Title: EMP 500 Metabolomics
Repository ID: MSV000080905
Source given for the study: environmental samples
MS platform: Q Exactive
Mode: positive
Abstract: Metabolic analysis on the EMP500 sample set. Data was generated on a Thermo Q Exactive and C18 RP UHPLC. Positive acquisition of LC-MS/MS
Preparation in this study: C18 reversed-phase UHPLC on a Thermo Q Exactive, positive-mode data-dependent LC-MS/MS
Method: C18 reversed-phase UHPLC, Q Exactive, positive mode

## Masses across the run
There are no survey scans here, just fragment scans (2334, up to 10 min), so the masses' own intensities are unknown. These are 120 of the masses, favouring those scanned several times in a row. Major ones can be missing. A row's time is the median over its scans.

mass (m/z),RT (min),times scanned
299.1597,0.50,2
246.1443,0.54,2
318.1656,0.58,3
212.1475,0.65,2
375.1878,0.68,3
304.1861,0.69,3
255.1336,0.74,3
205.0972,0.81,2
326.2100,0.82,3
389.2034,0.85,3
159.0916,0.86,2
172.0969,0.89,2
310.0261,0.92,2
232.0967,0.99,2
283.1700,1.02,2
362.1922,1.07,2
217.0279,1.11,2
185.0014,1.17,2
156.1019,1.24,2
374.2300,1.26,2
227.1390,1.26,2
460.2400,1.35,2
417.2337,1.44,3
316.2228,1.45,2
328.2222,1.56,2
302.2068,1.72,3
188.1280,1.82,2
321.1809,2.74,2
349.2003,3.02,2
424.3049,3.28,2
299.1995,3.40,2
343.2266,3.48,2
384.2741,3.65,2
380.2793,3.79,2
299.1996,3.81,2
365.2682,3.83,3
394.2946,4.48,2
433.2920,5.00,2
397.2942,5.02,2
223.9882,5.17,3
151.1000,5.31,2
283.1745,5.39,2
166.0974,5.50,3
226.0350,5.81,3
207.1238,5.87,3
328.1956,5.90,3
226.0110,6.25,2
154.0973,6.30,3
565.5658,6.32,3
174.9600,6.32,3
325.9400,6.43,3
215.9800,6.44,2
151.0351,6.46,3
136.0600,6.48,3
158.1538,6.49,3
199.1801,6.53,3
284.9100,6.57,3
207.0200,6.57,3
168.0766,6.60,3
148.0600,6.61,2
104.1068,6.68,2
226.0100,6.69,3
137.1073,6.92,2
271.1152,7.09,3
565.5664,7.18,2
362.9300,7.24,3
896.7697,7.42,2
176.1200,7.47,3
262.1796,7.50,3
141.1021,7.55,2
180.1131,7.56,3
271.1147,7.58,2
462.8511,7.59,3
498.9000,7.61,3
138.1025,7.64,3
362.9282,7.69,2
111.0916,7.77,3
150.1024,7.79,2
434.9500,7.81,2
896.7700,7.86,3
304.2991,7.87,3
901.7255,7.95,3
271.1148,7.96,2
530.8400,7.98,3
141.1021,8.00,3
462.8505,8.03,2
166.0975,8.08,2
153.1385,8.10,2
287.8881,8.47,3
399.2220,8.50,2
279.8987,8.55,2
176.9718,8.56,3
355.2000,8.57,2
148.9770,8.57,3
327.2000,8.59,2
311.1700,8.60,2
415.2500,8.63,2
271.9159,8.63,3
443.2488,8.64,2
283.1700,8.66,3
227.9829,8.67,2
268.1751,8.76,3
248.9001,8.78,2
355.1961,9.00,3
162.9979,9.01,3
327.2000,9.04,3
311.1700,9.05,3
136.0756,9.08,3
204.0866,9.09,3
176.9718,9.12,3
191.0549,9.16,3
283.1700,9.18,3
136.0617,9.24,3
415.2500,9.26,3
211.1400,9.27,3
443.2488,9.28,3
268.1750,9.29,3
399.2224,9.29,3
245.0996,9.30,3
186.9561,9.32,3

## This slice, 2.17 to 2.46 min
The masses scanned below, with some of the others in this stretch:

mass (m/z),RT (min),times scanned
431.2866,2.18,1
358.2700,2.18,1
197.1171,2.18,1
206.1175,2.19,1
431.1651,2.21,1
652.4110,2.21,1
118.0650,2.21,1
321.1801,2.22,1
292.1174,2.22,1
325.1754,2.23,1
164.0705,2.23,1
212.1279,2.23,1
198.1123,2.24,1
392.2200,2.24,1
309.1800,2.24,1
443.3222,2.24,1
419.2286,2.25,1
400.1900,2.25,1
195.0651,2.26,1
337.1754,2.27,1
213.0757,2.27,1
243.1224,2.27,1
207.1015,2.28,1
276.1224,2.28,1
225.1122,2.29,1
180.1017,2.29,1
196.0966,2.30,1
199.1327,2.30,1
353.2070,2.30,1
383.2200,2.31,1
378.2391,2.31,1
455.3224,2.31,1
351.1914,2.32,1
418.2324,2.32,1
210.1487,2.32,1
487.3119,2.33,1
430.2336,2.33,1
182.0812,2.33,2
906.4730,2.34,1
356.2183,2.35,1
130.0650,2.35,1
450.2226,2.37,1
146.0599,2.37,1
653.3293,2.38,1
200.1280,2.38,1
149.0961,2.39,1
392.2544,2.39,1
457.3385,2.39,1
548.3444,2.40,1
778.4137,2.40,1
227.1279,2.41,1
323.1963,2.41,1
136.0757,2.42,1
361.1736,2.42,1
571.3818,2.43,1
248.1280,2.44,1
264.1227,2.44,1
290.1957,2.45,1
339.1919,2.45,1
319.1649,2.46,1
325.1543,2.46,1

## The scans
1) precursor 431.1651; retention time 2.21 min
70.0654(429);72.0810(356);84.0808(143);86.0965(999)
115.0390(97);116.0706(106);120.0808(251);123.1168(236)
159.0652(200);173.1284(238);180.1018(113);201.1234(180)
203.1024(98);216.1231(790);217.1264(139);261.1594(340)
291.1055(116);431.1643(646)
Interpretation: Ranked ion formulas (unconfirmed): C18H27N2O10+ 0.62. Assuming C18H27N2O10+: fragments: 261.1594 C15H21N2O2+, 216.1231 C10H18NO4+, 203.1024 C8H15N2O4+, 201.1234 C9H17N2O3+, 180.1018 C10H14NO2+, 173.1284 C8H17N2O2+, 159.0652 C7H11O4+, 123.1168 C9H15+, 120.0808 C8H10N+, 116.0706 C5H10NO2+, 115.0390 C5H7O3+, 86.0965 C5H12N+, 84.0808 C5H10N+, 72.0810 C4H10N+, 70.0654 C4H8N+. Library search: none.

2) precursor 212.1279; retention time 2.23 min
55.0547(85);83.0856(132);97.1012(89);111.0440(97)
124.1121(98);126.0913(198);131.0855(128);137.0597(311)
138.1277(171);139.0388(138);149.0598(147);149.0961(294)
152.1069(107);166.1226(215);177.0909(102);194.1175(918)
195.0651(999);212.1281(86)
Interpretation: Ion C11H18NO3+, likely [M+H]+ of C11H17NO3; structure open.
Peak formulas, by exact mass:
55.0547: C4H7+
83.0856: C6H11+
97.1012: C7H13+
111.0440: C6H7O2+
124.1121: C8H14N+ (C3H4O3 lost)
126.0913: C7H12NO+ (C4H6O2 lost)
131.0855: C10H11+
137.0597: C8H9O2+ (C3H9NO lost)
138.1277: C9H16N+ (C2H2O3 lost)
139.0388: C7H7O3+ (C4H11N lost)
149.0598: C9H9O2+
149.0961: C10H13O+ (CH5NO2 lost)
152.1069: C9H14NO+ (C2H4O2 lost)
166.1226: C10H16NO+ (CH2O2 lost)
177.0909: C11H13O2+ (H2O + NH3 lost)
194.1175: C11H16NO2+ (H2O lost)
212.1281: C11H18NO3+ precursor

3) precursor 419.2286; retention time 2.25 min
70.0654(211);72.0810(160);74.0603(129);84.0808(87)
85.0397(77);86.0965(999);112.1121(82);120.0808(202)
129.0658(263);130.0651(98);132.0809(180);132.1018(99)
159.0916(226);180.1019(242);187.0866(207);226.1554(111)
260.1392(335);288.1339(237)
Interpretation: Ion C21H31N4O5+, likely [M+H]+ of C21H30N4O5; structure open. This scan alone may not settle the call.
Peak formulas, by exact mass:
70.0654: C4H8N+
72.0810: C4H10N+
74.0603: C3H8NO+
84.0808: C5H10N+
85.0397: C3H5N2O+
86.0965: C5H12N+
112.1121: C7H14N+
120.0808: C8H10N+
129.0658: C5H9N2O2+
130.0651: C9H8N+
132.0809: C9H10N+
132.1018: C6H14NO2+
159.0916: C10H11N2+
180.1019: C10H14NO2+
187.0866: C11H11N2O+
226.1554: C11H20N3O2+
260.1392: C14H18N3O2+
288.1339: C15H18N3O3+
Candidates for C21H30N4O5 [M+H]+, with the chance of each:
CC(C)C(NC(=O)C1CCCN1C(=O)C(Cc1ccccc1)NC(=O)CN)C(=O)O (in silico): 0.16
something else: 0.84

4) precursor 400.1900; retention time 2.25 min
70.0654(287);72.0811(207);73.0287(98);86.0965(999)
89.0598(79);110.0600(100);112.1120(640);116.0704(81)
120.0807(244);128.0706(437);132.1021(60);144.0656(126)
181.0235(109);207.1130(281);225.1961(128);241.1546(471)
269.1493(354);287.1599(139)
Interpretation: Best ion formula, uncertain: C18H30N3O5S+.
Peak formulas, by exact mass:
70.0654: C4H8N+
72.0811: C4H10N+
73.0287: C3H5O2+
86.0965: C5H12N+
110.0600: C6H8NO+
112.1120: C7H14N+
116.0704: C5H10NO2+
120.0807: C8H10N+
128.0706: C6H10NO2+
132.1021: C6H14NO2+
144.0656: C6H10NO3+
181.0235: C7H5N2O4+
207.1130: C11H15N2O2+
225.1961: C13H25N2O+
241.1546: C12H21N2O3+
269.1493: C13H21N2O4+
287.1599: C13H23N2O5+

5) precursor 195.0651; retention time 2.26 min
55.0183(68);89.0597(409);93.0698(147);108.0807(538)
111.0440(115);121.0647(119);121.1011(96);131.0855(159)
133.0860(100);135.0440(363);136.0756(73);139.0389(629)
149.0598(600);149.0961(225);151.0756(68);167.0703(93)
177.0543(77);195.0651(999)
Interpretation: Ion C10H11O4+, likely [M+H]+ of C10H10O4; structure open.
Peak formulas, by exact mass:
55.0183: C3H3O+
93.0698: C7H9+
111.0440: C6H7O2+ (C4H4O2 lost)
121.0647: C8H9O+ (C2H2O3 lost)
135.0440: C8H7O2+ (C2H4O2 lost)
139.0389: C7H7O3+ (C3H4O lost)
149.0598: C9H9O2+ (CH2O2 lost)
151.0756: C9H11O2+ (CO2 lost)
167.0703: C9H11O3+ (CO lost)
177.0543: C10H9O3+ (H2O lost)
195.0651: C10H11O4+ precursor

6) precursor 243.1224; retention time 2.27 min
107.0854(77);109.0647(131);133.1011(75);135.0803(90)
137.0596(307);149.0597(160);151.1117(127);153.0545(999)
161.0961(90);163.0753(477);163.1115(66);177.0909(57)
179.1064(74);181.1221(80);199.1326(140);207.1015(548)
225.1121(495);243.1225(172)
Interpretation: Ion C12H19O5+, likely [M+H]+ of C12H18O5; structure open.
Peak formulas, by exact mass:
107.0854: C8H11+
109.0647: C7H9O+
133.1011: C10H13+
135.0803: C9H11O+
137.0596: C8H9O2+
149.0597: C9H9O2+
151.1117: C10H15O+ (C2H4O4 lost)
153.0545: C8H9O3+ (C4H10O2 lost)
161.0961: C11H13O+
163.0753: C10H11O2+
163.1115: C11H15O+ (CH4O4 lost)
177.0909: C11H13O2+
179.1064: C11H15O2+ (CH2O2 + H2O lost)
181.1221: C11H17O2+ (CH2O3 lost)
199.1326: C11H19O3+ (CO2 lost)
207.1015: C12H15O3+ (2 H2O lost)
225.1121: C12H17O4+ (H2O lost)
243.1225: C12H19O5+ precursor

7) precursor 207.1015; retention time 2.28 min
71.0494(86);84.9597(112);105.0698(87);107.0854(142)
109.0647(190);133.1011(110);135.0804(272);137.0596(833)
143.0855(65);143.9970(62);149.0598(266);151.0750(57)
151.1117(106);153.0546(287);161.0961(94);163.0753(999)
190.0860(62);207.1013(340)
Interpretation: Appears at about the same time as scan 6, and together they fit one molecule, C12H18O5, as [M+H]+ there and [M+H-2H2O]+ here. The ion is then C12H15O3+.
Peak formulas, by exact mass:
71.0494: C4H7O+
105.0698: C8H9+
107.0854: C8H11+
109.0647: C7H9O+ (C5H6O2 lost)
133.1011: C10H13+ (C2H2O3 lost)
135.0804: C9H11O+ (C3H4O2 lost)
137.0596: C8H9O2+ (C4H6O lost)
143.0855: C11H11+ (CH2O2 + H2O lost)
149.0598: C9H9O2+ (C3H6O lost)
151.0750: C9H11O2+ (C3H4O lost)
151.1117: C10H15O+ (C2O2 lost)
153.0546: C8H9O3+ (C4H6 lost)
161.0961: C11H13O+ (CH2O2 lost)
163.0753: C10H11O2+ (C2H4O lost)
207.1013: C12H15O3+ precursor

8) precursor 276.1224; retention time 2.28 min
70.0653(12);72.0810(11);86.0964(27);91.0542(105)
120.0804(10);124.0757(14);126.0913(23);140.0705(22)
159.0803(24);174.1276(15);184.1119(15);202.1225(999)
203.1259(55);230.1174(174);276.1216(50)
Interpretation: Ion C15H18NO4+, likely [M+H]+ of C15H17NO4; structure open.
Peak formulas, by exact mass:
91.0542: C7H7+
202.1225: C13H16NO+ (C2H2O3 lost)
230.1174: C14H16NO2+ (CH2O2 lost)
276.1216: C15H18NO4+ precursor

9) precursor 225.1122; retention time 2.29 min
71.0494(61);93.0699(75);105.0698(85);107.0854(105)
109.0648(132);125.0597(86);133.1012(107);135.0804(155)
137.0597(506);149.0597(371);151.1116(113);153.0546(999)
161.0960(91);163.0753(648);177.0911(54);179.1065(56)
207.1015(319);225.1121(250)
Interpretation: Appears at about the same time as scan 6, and together they fit one molecule, C12H18O5, as [M+H]+ there and [M+H-H2O]+ here. So this ion is probably C12H17O4+.
Peak formulas, by exact mass:
71.0494: C4H7O+
93.0699: C7H9+
105.0698: C8H9+
107.0854: C8H11+
109.0648: C7H9O+
125.0597: C7H9O2+
133.1012: C10H13+ (C2H4O4 lost)
135.0804: C9H11O+ (C3H6O3 lost)
137.0597: C8H9O2+ (C4H8O2 lost)
149.0597: C9H9O2+ (C3H8O2 lost)
151.1116: C10H15O+ (C2H2O3 lost)
153.0546: C8H9O3+ (C4H8O lost)
161.0960: C11H13O+ (CH2O2 + H2O lost)
163.0753: C10H11O2+ (C2H6O2 lost)
177.0911: C11H13O2+ (CH4O2 lost)
179.1065: C11H15O2+ (CH2O2 lost)
207.1015: C12H15O3+ (H2O lost)
225.1121: C12H17O4+ precursor

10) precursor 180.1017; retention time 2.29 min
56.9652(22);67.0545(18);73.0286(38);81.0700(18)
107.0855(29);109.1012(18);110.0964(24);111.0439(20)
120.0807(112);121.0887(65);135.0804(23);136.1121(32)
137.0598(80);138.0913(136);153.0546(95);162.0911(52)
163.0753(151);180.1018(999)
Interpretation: The ion is C10H14NO2+.
Peak formulas, by exact mass:
67.0545: C5H7+
73.0286: C3H5O2+
81.0700: C6H9+ (C4H5NO2 lost)
107.0855: C8H11+ (C2H3NO2 lost)
109.1012: C8H13+ (C2HNO2 lost)
110.0964: C7H12N+ (C3H2O2 lost)
111.0439: C6H7O2+ (C4H7N lost)
120.0807: C8H10N+ (C2H4O2 lost)
121.0887: C8H11N+•
135.0804: C9H11O+ (CH3NO lost)
136.1121: C9H14N+ (CO2 lost)
137.0598: C8H9O2+ (C2H5N lost)
138.0913: C8H12NO+ (C2H2O lost)
162.0911: C10H12NO+ (H2O lost)
163.0753: C10H11O2+ (NH3 lost)
180.1018: C10H14NO2+ precursor

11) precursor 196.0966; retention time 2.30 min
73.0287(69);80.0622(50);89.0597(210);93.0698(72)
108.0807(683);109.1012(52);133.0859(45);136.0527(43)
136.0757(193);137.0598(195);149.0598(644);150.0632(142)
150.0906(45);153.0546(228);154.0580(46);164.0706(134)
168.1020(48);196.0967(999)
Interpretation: The ion is C10H14NO3+.
Peak formulas, by exact mass:
73.0287: C3H5O2+
89.0597: C4H9O2+
93.0698: C7H9+
108.0807: C7H10N+ (C3H4O3 lost)
109.1012: C8H13+ (C2HNO3 lost)
136.0757: C8H10NO+ (C2H4O2 lost)
137.0598: C8H9O2+ (C2H5NO lost)
149.0598: C9H9O2+ (CH5NO lost)
150.0906: C9H12NO+ (CH2O2 lost)
153.0546: C8H9O3+ (C2H5N lost)
164.0706: C9H10NO2+ (CH4O lost)
168.1020: C9H14NO2+ (CO lost)
196.0967: C10H14NO3+ precursor

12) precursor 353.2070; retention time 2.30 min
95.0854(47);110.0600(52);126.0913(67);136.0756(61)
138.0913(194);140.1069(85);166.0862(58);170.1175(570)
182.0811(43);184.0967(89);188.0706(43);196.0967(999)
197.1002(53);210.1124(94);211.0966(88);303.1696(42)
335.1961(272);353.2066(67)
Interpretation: Ion C18H29N2O5+, likely [M+H]+ of C18H28N2O5; structure open.
Peak formulas, by exact mass:
95.0854: C7H11+
110.0600: C6H8NO+
126.0913: C7H12NO+
136.0756: C8H10NO+
138.0913: C8H12NO+
140.1069: C8H14NO+
166.0862: C9H12NO2+
170.1175: C9H16NO2+
182.0811: C9H12NO3+
184.0967: C9H14NO3+
188.0706: C11H10NO2+
196.0967: C10H14NO3+
210.1124: C11H16NO3+
211.0966: C11H15O4+
303.1696: C17H23N2O3+
335.1961: C18H27N2O4+ (H2O lost)
353.2066: C18H29N2O5+ precursor

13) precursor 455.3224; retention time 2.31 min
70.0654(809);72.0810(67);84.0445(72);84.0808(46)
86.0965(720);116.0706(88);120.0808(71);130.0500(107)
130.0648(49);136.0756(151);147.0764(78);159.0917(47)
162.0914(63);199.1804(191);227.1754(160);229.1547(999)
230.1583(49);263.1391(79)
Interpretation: Ion C23H43N4O5+, likely [M+H]+ of C23H42N4O5; structure open. Class: Polypeptides.
Peak formulas, by exact mass:
70.0654: C4H8N+
72.0810: C4H10N+
84.0445: C4H6NO+
84.0808: C5H10N+
86.0965: C5H12N+
116.0706: C5H10NO2+
120.0808: C8H10N+
130.0500: C5H8NO3+
130.0648: C9H8N+
136.0756: C8H10NO+
147.0764: C5H11N2O3+
159.0917: C10H11N2+
162.0914: C10H12NO+
199.1804: C11H23N2O+
227.1754: C12H23N2O2+
229.1547: C11H21N2O3+

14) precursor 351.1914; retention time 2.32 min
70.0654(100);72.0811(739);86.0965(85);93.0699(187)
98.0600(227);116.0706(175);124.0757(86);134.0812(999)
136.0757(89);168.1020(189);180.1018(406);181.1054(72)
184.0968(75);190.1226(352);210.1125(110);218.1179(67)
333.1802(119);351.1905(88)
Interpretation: Ion C18H27N2O5+, likely [M+H]+ of C18H26N2O5; structure open.
Peak formulas, by exact mass:
70.0654: C4H8N+
72.0811: C4H10N+
86.0965: C5H12N+
93.0699: C7H9+
98.0600: C5H8NO+
116.0706: C5H10NO2+
124.0757: C7H10NO+
134.0812: C5H12NO3+
136.0757: C8H10NO+
168.1020: C9H14NO2+
180.1018: C10H14NO2+
184.0968: C9H14NO3+
190.1226: C12H16NO+
210.1125: C11H16NO3+
218.1179: C13H16NO2+
333.1802: C18H25N2O4+ (H2O lost)
351.1905: C18H27N2O5+ precursor
Candidates for C18H26N2O5 [M+H]+, with the chance of each:
COCCC(NC(=O)C(NC(=O)Cc1ccccc1)C(C)C)C(=O)O: 0.15
COCCNC(=O)COC(=O)C(NC(=O)Cc1ccccc1)C(C)C: 0.04
something else: 0.81

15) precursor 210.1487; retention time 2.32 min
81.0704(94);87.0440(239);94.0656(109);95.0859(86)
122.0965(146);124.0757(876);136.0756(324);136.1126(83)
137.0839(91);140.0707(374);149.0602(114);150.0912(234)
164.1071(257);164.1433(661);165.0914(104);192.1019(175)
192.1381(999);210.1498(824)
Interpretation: Ion C12H20NO2+, likely [M+H]+ of C12H19NO2; structure open.
Peak formulas, by exact mass:
81.0704: C6H9+
87.0440: C4H7O2+
94.0656: C6H8N+
95.0859: C7H11+
122.0965: C8H12N+ (C4H8O2 lost)
124.0757: C7H10NO+ (C5H10O lost)
136.0756: C8H10NO+ (C4H10O lost)
136.1126: C9H14N+ (C3H6O2 lost)
140.0707: C7H10NO2+ (C5H10 lost)
150.0912: C9H12NO+ (C3H8O lost)
164.1071: C10H14NO+ (C2H6O lost)
164.1433: C11H18N+ (CH2O2 lost)
165.0914: C10H13O2+ (C2H7N lost)
192.1381: C12H18NO+ (H2O lost)
210.1498: C12H20NO2+ precursor

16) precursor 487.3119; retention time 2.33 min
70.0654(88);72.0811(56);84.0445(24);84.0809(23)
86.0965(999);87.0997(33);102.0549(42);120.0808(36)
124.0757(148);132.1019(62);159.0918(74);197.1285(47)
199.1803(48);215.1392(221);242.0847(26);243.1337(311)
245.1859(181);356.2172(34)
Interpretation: Ion C23H43N4O7+, likely [M+H]+ of C23H42N4O7; structure open.
Peak formulas, by exact mass:
70.0654: C4H8N+
72.0811: C4H10N+
86.0965: C5H12N+
102.0549: C4H8NO2+
124.0757: C7H10NO+
132.1019: C6H14NO2+
159.0918: C10H11N2+
197.1285: C10H17N2O2+
199.1803: C11H23N2O+
215.1392: C10H19N2O3+
243.1337: C11H19N2O4+
245.1859: C12H25N2O3+

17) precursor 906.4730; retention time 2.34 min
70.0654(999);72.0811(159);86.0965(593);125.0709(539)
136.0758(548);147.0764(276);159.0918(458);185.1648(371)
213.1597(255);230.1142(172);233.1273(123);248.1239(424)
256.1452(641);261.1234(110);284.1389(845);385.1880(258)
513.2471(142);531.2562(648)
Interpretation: [M+H]+ of C45H63N9O11; a weak lead is CCC(C)C(N)C(=O)NC(C(=O)NC(Cc1ccc(O)cc1)C(=O)N1CCCC1C(=O)NC(Cc1c[nH]c2ccccc12)C(=O)NC(C(=O)NC(CCC(N)=O)C(=O)O)C(C)O)C(C)C or something close to it. Class: Polypeptides.
Peak formulas, by exact mass:
70.0654: C4H8N+
72.0811: C4H10N+
86.0965: C5H12N+
125.0709: C6H9N2O+
136.0758: C8H10NO+
147.0764: C5H11N2O3+
159.0918: C10H11N2+
185.1648: C10H21N2O+
213.1597: C11H21N2O2+
248.1239: C9H18N3O5+
256.1452: C15H18N3O+
261.1234: C14H17N2O3+
284.1389: C16H18N3O2+
Candidates for C45H63N9O11 [M+H]+, with the chance of each:
CCC(C)C(N)C(=O)NC(C(=O)NC(Cc1ccc(O)cc1)C(=O)N1CCCC1C(=O)NC(Cc1c[nH]c2ccccc12)C(=O)NC(C(=O)NC(CCC(N)=O)C(=O)O)C(C)O)C(C)C: 0.28
CC(C)CC(N)C(=O)NC(C(=O)NC(Cc1ccc(O)cc1)C(=O)N1CCCC1C(=O)NC(Cc1c[nH]c2ccccc12)C(=O)NC(C(=O)NC(CCC(N)=O)C(=O)O)C(C)O)C(C)C (in silico): 0.06
something else: 0.66

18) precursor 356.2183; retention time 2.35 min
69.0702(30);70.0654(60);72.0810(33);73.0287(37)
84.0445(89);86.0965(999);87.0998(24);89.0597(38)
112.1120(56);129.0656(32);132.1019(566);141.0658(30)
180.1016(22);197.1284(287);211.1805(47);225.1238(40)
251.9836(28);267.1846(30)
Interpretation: The ion is C17H30N3O5+.
Peak formulas, by exact mass:
70.0654: C4H8N+
84.0445: C4H6NO+
86.0965: C5H12N+
112.1120: C7H14N+
132.1019: C6H14NO2+
197.1284: C10H17N2O2+
211.1805: C12H23N2O+
225.1238: C11H17N2O3+

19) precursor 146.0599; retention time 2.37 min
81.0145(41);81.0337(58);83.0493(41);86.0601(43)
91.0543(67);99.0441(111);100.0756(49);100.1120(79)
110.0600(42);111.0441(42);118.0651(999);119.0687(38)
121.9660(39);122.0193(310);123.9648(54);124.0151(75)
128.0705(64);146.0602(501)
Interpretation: The ion is C9H8NO+.
Peak formulas, by exact mass:
81.0337: C5H5O+ (C4H3N lost)
91.0543: C7H7+ (C2HNO lost)
118.0651: C8H8N+ (CO lost)
146.0602: C9H8NO+ precursor

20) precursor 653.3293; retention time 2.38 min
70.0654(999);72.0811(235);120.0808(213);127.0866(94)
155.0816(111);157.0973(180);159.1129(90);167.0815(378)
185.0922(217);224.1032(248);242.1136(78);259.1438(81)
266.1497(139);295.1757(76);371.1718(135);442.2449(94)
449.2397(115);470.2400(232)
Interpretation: Ion C33H45N6O8+, likely [M+H]+ of C33H44N6O8; structure open. Class: Carboxylic acids and derivatives.
Peak formulas, by exact mass:
70.0654: C4H8N+
72.0811: C4H10N+
120.0808: C8H10N+
127.0866: C6H11N2O+
155.0816: C7H11N2O2+
157.0973: C7H13N2O2+
159.1129: C7H15N2O2+
167.0815: C8H11N2O2+
185.0922: C8H13N2O3+
224.1032: C10H14N3O3+
242.1136: C10H16N3O4+
259.1438: C15H19N2O2+
266.1497: C13H20N3O3+
449.2397: C22H33N4O6+
470.2400: C24H32N5O5+
Candidates for C33H44N6O8 [M+H]+, with the chance of each:
CC(C)C(NC(=O)C(CO)NC(=O)C1CCCN1C(=O)CNC(=O)C(N)Cc1ccccc1)C(=O)NC(Cc1ccccc1)C(=O)O (in silico): 0.20
something else: 0.80

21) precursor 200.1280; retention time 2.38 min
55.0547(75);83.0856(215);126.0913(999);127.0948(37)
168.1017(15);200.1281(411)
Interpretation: Ion C10H18NO3+, likely [M+H]+ of C10H17NO3; structure open.
Peak formulas, by exact mass:
55.0547: C4H7+
83.0856: C6H11+
126.0913: C7H12NO+ (C3H6O2 lost)
200.1281: C10H18NO3+ precursor

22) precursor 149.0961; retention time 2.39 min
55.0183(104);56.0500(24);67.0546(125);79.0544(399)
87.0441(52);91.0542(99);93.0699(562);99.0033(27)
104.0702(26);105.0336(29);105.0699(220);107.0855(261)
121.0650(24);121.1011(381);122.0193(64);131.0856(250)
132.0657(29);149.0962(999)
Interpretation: The ion is C10H13O+.
Peak formulas, by exact mass:
55.0183: C3H3O+ (C7H10 lost)
67.0546: C5H7+ (C5H6O lost)
79.0544: C6H7+ (C4H6O lost)
91.0542: C7H7+ (C3H6O lost)
93.0699: C7H9+ (C3H4O lost)
105.0336: C7H5O+ (C3H8 lost)
105.0699: C8H9+ (C2H4O lost)
107.0855: C8H11+ (C2H2O lost)
121.0650: C8H9O+ (C2H4 lost)
121.1011: C9H13+ (CO lost)
131.0856: C10H11+ (H2O lost)
149.0962: C10H13O+ precursor

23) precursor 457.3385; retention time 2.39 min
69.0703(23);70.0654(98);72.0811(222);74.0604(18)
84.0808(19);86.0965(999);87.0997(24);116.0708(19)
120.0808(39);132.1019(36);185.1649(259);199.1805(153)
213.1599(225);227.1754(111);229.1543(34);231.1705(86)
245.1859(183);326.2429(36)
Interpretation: Ion C23H45N4O5+, likely [M+H]+ of C23H44N4O5; structure open.
Peak formulas, by exact mass:
70.0654: C4H8N+
72.0811: C4H10N+
86.0965: C5H12N+
185.1649: C10H21N2O+
199.1805: C11H23N2O+
213.1599: C11H21N2O2+
227.1754: C12H23N2O2+
231.1705: C11H23N2O3+
245.1859: C12H25N2O3+

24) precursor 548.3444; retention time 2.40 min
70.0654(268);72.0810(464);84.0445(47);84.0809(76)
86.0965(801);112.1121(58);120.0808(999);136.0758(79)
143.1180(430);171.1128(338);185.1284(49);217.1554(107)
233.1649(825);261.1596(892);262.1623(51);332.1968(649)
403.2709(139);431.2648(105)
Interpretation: Ion C28H46N5O6+, likely [M+H]+ of C28H45N5O6; structure open. Class: Carboxylic acids and derivatives.
Peak formulas, by exact mass:
70.0654: C4H8N+
72.0810: C4H10N+
84.0445: C4H6NO+
84.0809: C5H10N+
86.0965: C5H12N+
112.1121: C7H14N+
120.0808: C8H10N+
136.0758: C8H10NO+
143.1180: C7H15N2O+
171.1128: C8H15N2O2+
185.1284: C9H17N2O2+
217.1554: C10H21N2O3+
233.1649: C14H21N2O+
261.1596: C15H21N2O2+
332.1968: C18H26N3O3+
403.2709: C22H35N4O3+
431.2648: C23H35N4O4+
Candidates for C28H45N5O6 [M+H]+, with the chance of each:
CC(C)CC(NC(=O)C(N)Cc1ccccc1)C(=O)NC(C)C(=O)NC(C(=O)NC(C(=O)O)C(C)C)C(C)C (in silico): 0.13
something else: 0.87

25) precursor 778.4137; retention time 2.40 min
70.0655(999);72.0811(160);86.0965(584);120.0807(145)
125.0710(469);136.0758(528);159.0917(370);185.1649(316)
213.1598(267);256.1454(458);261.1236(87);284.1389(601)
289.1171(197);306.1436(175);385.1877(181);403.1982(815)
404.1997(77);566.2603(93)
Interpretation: Ion C40H56N7O9+, likely [M+H]+ of C40H55N7O9; structure open. Class: Polypeptides.
Peak formulas, by exact mass:
70.0655: C4H8N+
72.0811: C4H10N+
86.0965: C5H12N+
120.0807: C8H10N+
125.0710: C6H9N2O+
136.0758: C8H10NO+
159.0917: C10H11N2+
185.1649: C10H21N2O+
213.1598: C11H21N2O2+
256.1454: C15H18N3O+
261.1236: C14H17N2O3+
284.1389: C16H18N3O2+
566.2603: C29H36N5O7+
Candidates for C40H55N7O9 [M+H]+, with the chance of each:
CCC(C)C(N)C(=O)NC(C(=O)NC(Cc1ccc(O)cc1)C(=O)N1CCCC1C(=O)NC(Cc1c[nH]c2ccccc12)C(=O)NC(C(=O)O)C(C)O)C(C)C: 0.11
CC(C)CC(N)C(=O)NC(C(=O)NC(Cc1ccc(O)cc1)C(=O)N1CCCC1C(=O)NC(Cc1c[nH]c2ccccc12)C(=O)NC(C(=O)O)C(C)O)C(C)C (in silico): 0.05
something else: 0.84

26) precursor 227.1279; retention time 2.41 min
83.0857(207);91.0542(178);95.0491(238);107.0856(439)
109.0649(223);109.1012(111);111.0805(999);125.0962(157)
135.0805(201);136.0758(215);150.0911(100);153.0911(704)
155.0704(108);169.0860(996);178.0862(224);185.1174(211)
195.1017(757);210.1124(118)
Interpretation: Ion C12H19O4+, likely [M+H]+ of C12H18O4; structure open. Class: Keto acids and derivatives.
Peak formulas, by exact mass:
83.0857: C6H11+
91.0542: C7H7+
95.0491: C6H7O+
107.0856: C8H11+
109.0649: C7H9O+
109.1012: C8H13+
111.0805: C7H11O+
125.0962: C8H13O+
135.0805: C9H11O+ (C3H8O3 lost)
153.0911: C9H13O2+ (C3H6O2 lost)
155.0704: C8H11O3+ (C4H8O lost)
169.0860: C9H13O3+ (C3H6O lost)
185.1174: C10H17O3+ (C2H2O lost)
195.1017: C11H15O3+ (CH4O lost)

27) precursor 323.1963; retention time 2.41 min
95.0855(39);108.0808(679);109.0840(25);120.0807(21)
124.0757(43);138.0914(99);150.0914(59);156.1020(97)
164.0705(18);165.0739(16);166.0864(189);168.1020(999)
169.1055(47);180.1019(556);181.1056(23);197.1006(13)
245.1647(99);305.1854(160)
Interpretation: Best ion formula, uncertain: C17H27N2O4+.
Peak formulas, by exact mass:
108.0808: C7H10N+
124.0757: C7H10NO+
138.0914: C8H12NO+
150.0914: C9H12NO+
156.1020: C8H14NO2+
166.0864: C9H12NO2+
168.1020: C9H14NO2+
180.1019: C10H14NO2+
245.1647: C15H21N2O+ (C2H6O3 lost)
305.1854: C17H25N2O3+ (H2O lost)

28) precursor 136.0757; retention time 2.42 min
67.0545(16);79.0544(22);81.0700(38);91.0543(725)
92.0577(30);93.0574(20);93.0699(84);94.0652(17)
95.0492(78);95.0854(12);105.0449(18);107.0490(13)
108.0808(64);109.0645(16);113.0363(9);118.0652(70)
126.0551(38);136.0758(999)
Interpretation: The ion is C8H10NO+.
Peak formulas, by exact mass:
81.0700: C6H9+ (C2HNO lost)
91.0543: C7H7+ (CH3NO lost)
93.0699: C7H9+ (HNCO lost)
95.0492: C6H7O+ (C2H3N lost)
108.0808: C7H10N+ (CO lost)
118.0652: C8H8N+ (H2O lost)
136.0758: C8H10NO+ precursor

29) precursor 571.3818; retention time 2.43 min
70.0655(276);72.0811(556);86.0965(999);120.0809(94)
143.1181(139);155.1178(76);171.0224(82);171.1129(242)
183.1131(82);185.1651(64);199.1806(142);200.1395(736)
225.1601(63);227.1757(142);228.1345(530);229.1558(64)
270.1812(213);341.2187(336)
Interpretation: Ion C27H51N6O7+, likely [M+H]+ of C27H50N6O7; structure open.
Peak formulas, by exact mass:
70.0655: C4H8N+
72.0811: C4H10N+
86.0965: C5H12N+
120.0809: C8H10N+
143.1181: C7H15N2O+
155.1178: C8H15N2O+
171.1129: C8H15N2O2+
183.1131: C9H15N2O2+
185.1651: C10H21N2O+
199.1806: C11H23N2O+
200.1395: C9H18N3O2+
225.1601: C12H21N2O2+
227.1757: C12H23N2O2+
228.1345: C10H18N3O3+
229.1558: C11H21N2O3+
270.1812: C13H24N3O3+
341.2187: C16H29N4O4+

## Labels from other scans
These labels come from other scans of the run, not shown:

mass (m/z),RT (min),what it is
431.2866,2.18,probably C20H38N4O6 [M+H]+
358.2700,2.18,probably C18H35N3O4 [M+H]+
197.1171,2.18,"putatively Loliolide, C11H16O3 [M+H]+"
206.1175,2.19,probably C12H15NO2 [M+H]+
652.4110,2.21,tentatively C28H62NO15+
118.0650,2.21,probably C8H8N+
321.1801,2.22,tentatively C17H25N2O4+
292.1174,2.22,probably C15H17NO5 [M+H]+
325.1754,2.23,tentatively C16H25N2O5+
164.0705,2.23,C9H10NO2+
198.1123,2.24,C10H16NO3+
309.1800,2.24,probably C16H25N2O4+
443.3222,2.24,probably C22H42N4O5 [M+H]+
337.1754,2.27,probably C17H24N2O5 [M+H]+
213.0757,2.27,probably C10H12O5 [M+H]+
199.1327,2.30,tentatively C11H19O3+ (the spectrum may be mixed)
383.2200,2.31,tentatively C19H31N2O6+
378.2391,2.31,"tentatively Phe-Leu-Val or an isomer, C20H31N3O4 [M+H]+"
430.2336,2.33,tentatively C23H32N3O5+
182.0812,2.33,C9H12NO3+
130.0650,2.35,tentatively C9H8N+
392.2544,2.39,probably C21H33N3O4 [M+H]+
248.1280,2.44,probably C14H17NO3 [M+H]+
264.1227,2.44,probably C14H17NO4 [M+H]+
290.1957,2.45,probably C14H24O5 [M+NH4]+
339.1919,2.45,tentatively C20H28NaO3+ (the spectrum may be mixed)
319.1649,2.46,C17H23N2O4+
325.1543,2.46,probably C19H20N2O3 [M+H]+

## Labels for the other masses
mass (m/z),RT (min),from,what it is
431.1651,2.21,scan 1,not assigned
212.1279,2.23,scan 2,probably C11H17NO3 [M+H]+
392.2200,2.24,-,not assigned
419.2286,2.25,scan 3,probably C21H30N4O5 [M+H]+
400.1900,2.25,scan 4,tentatively C18H30N3O5S+
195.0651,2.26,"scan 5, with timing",probably [M+H-H2O]+ of the molecule that gives 213.0757 (C10H12O5)
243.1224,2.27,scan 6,probably C12H18O5 [M+H]+
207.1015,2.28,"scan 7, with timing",probably [M+H-2H2O]+ of the molecule that gives 243.1224 (C12H18O5)
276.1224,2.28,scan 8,probably C15H17NO4 [M+H]+
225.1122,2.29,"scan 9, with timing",probably [M+H-H2O]+ of the molecule that gives 243.1224 (C12H18O5)
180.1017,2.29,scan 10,C10H14NO2+
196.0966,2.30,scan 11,C10H14NO3+
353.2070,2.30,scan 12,probably C18H28N2O5 [M+H]+
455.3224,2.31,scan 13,probably C23H42N4O5 [M+H]+
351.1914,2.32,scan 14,probably C18H26N2O5 [M+H]+
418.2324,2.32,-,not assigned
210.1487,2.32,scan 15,probably C12H19NO2 [M+H]+
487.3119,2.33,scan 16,probably C23H42N4O7 [M+H]+
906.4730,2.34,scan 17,"tentatively CCC(C)C(N)C(=O)NC(C(=O)NC(Cc1ccc(O)cc1)C(=O)N1CCCC1C(=O)NC(Cc1c[nH]c2ccccc12)C(=O)NC(C(=O)NC(CCC(N)=O)C(=O)O)C(C)O)C(C)C or an isomer, C45H63N9O11 [M+H]+"
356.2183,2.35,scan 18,C17H30N3O5+
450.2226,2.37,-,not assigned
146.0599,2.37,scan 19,C9H8NO+
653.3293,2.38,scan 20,probably C33H44N6O8 [M+H]+
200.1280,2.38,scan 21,probably C10H17NO3 [M+H]+
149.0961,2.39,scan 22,C10H13O+
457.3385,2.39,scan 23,probably C23H44N4O5 [M+H]+
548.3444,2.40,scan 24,probably C28H45N5O6 [M+H]+
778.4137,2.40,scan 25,probably C40H55N7O9 [M+H]+
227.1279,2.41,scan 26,probably C12H18O4 [M+H]+
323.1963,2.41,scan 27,tentatively C17H27N2O4+
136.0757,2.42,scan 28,C8H10NO+
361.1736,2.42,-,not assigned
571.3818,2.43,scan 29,probably C27H50N6O7 [M+H]+

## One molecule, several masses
- At 2.27 min, 2 masses probably come from one molecule, C10H12O5: 213.0757 [M+H]+ and 195.0651 [M+H-H2O]+.
- At 2.27 min, 3 masses probably come from one molecule, C12H18O5: 243.1224 [M+H]+, 225.1122 [M+H-H2O]+ and 207.1015 [M+H-2H2O]+.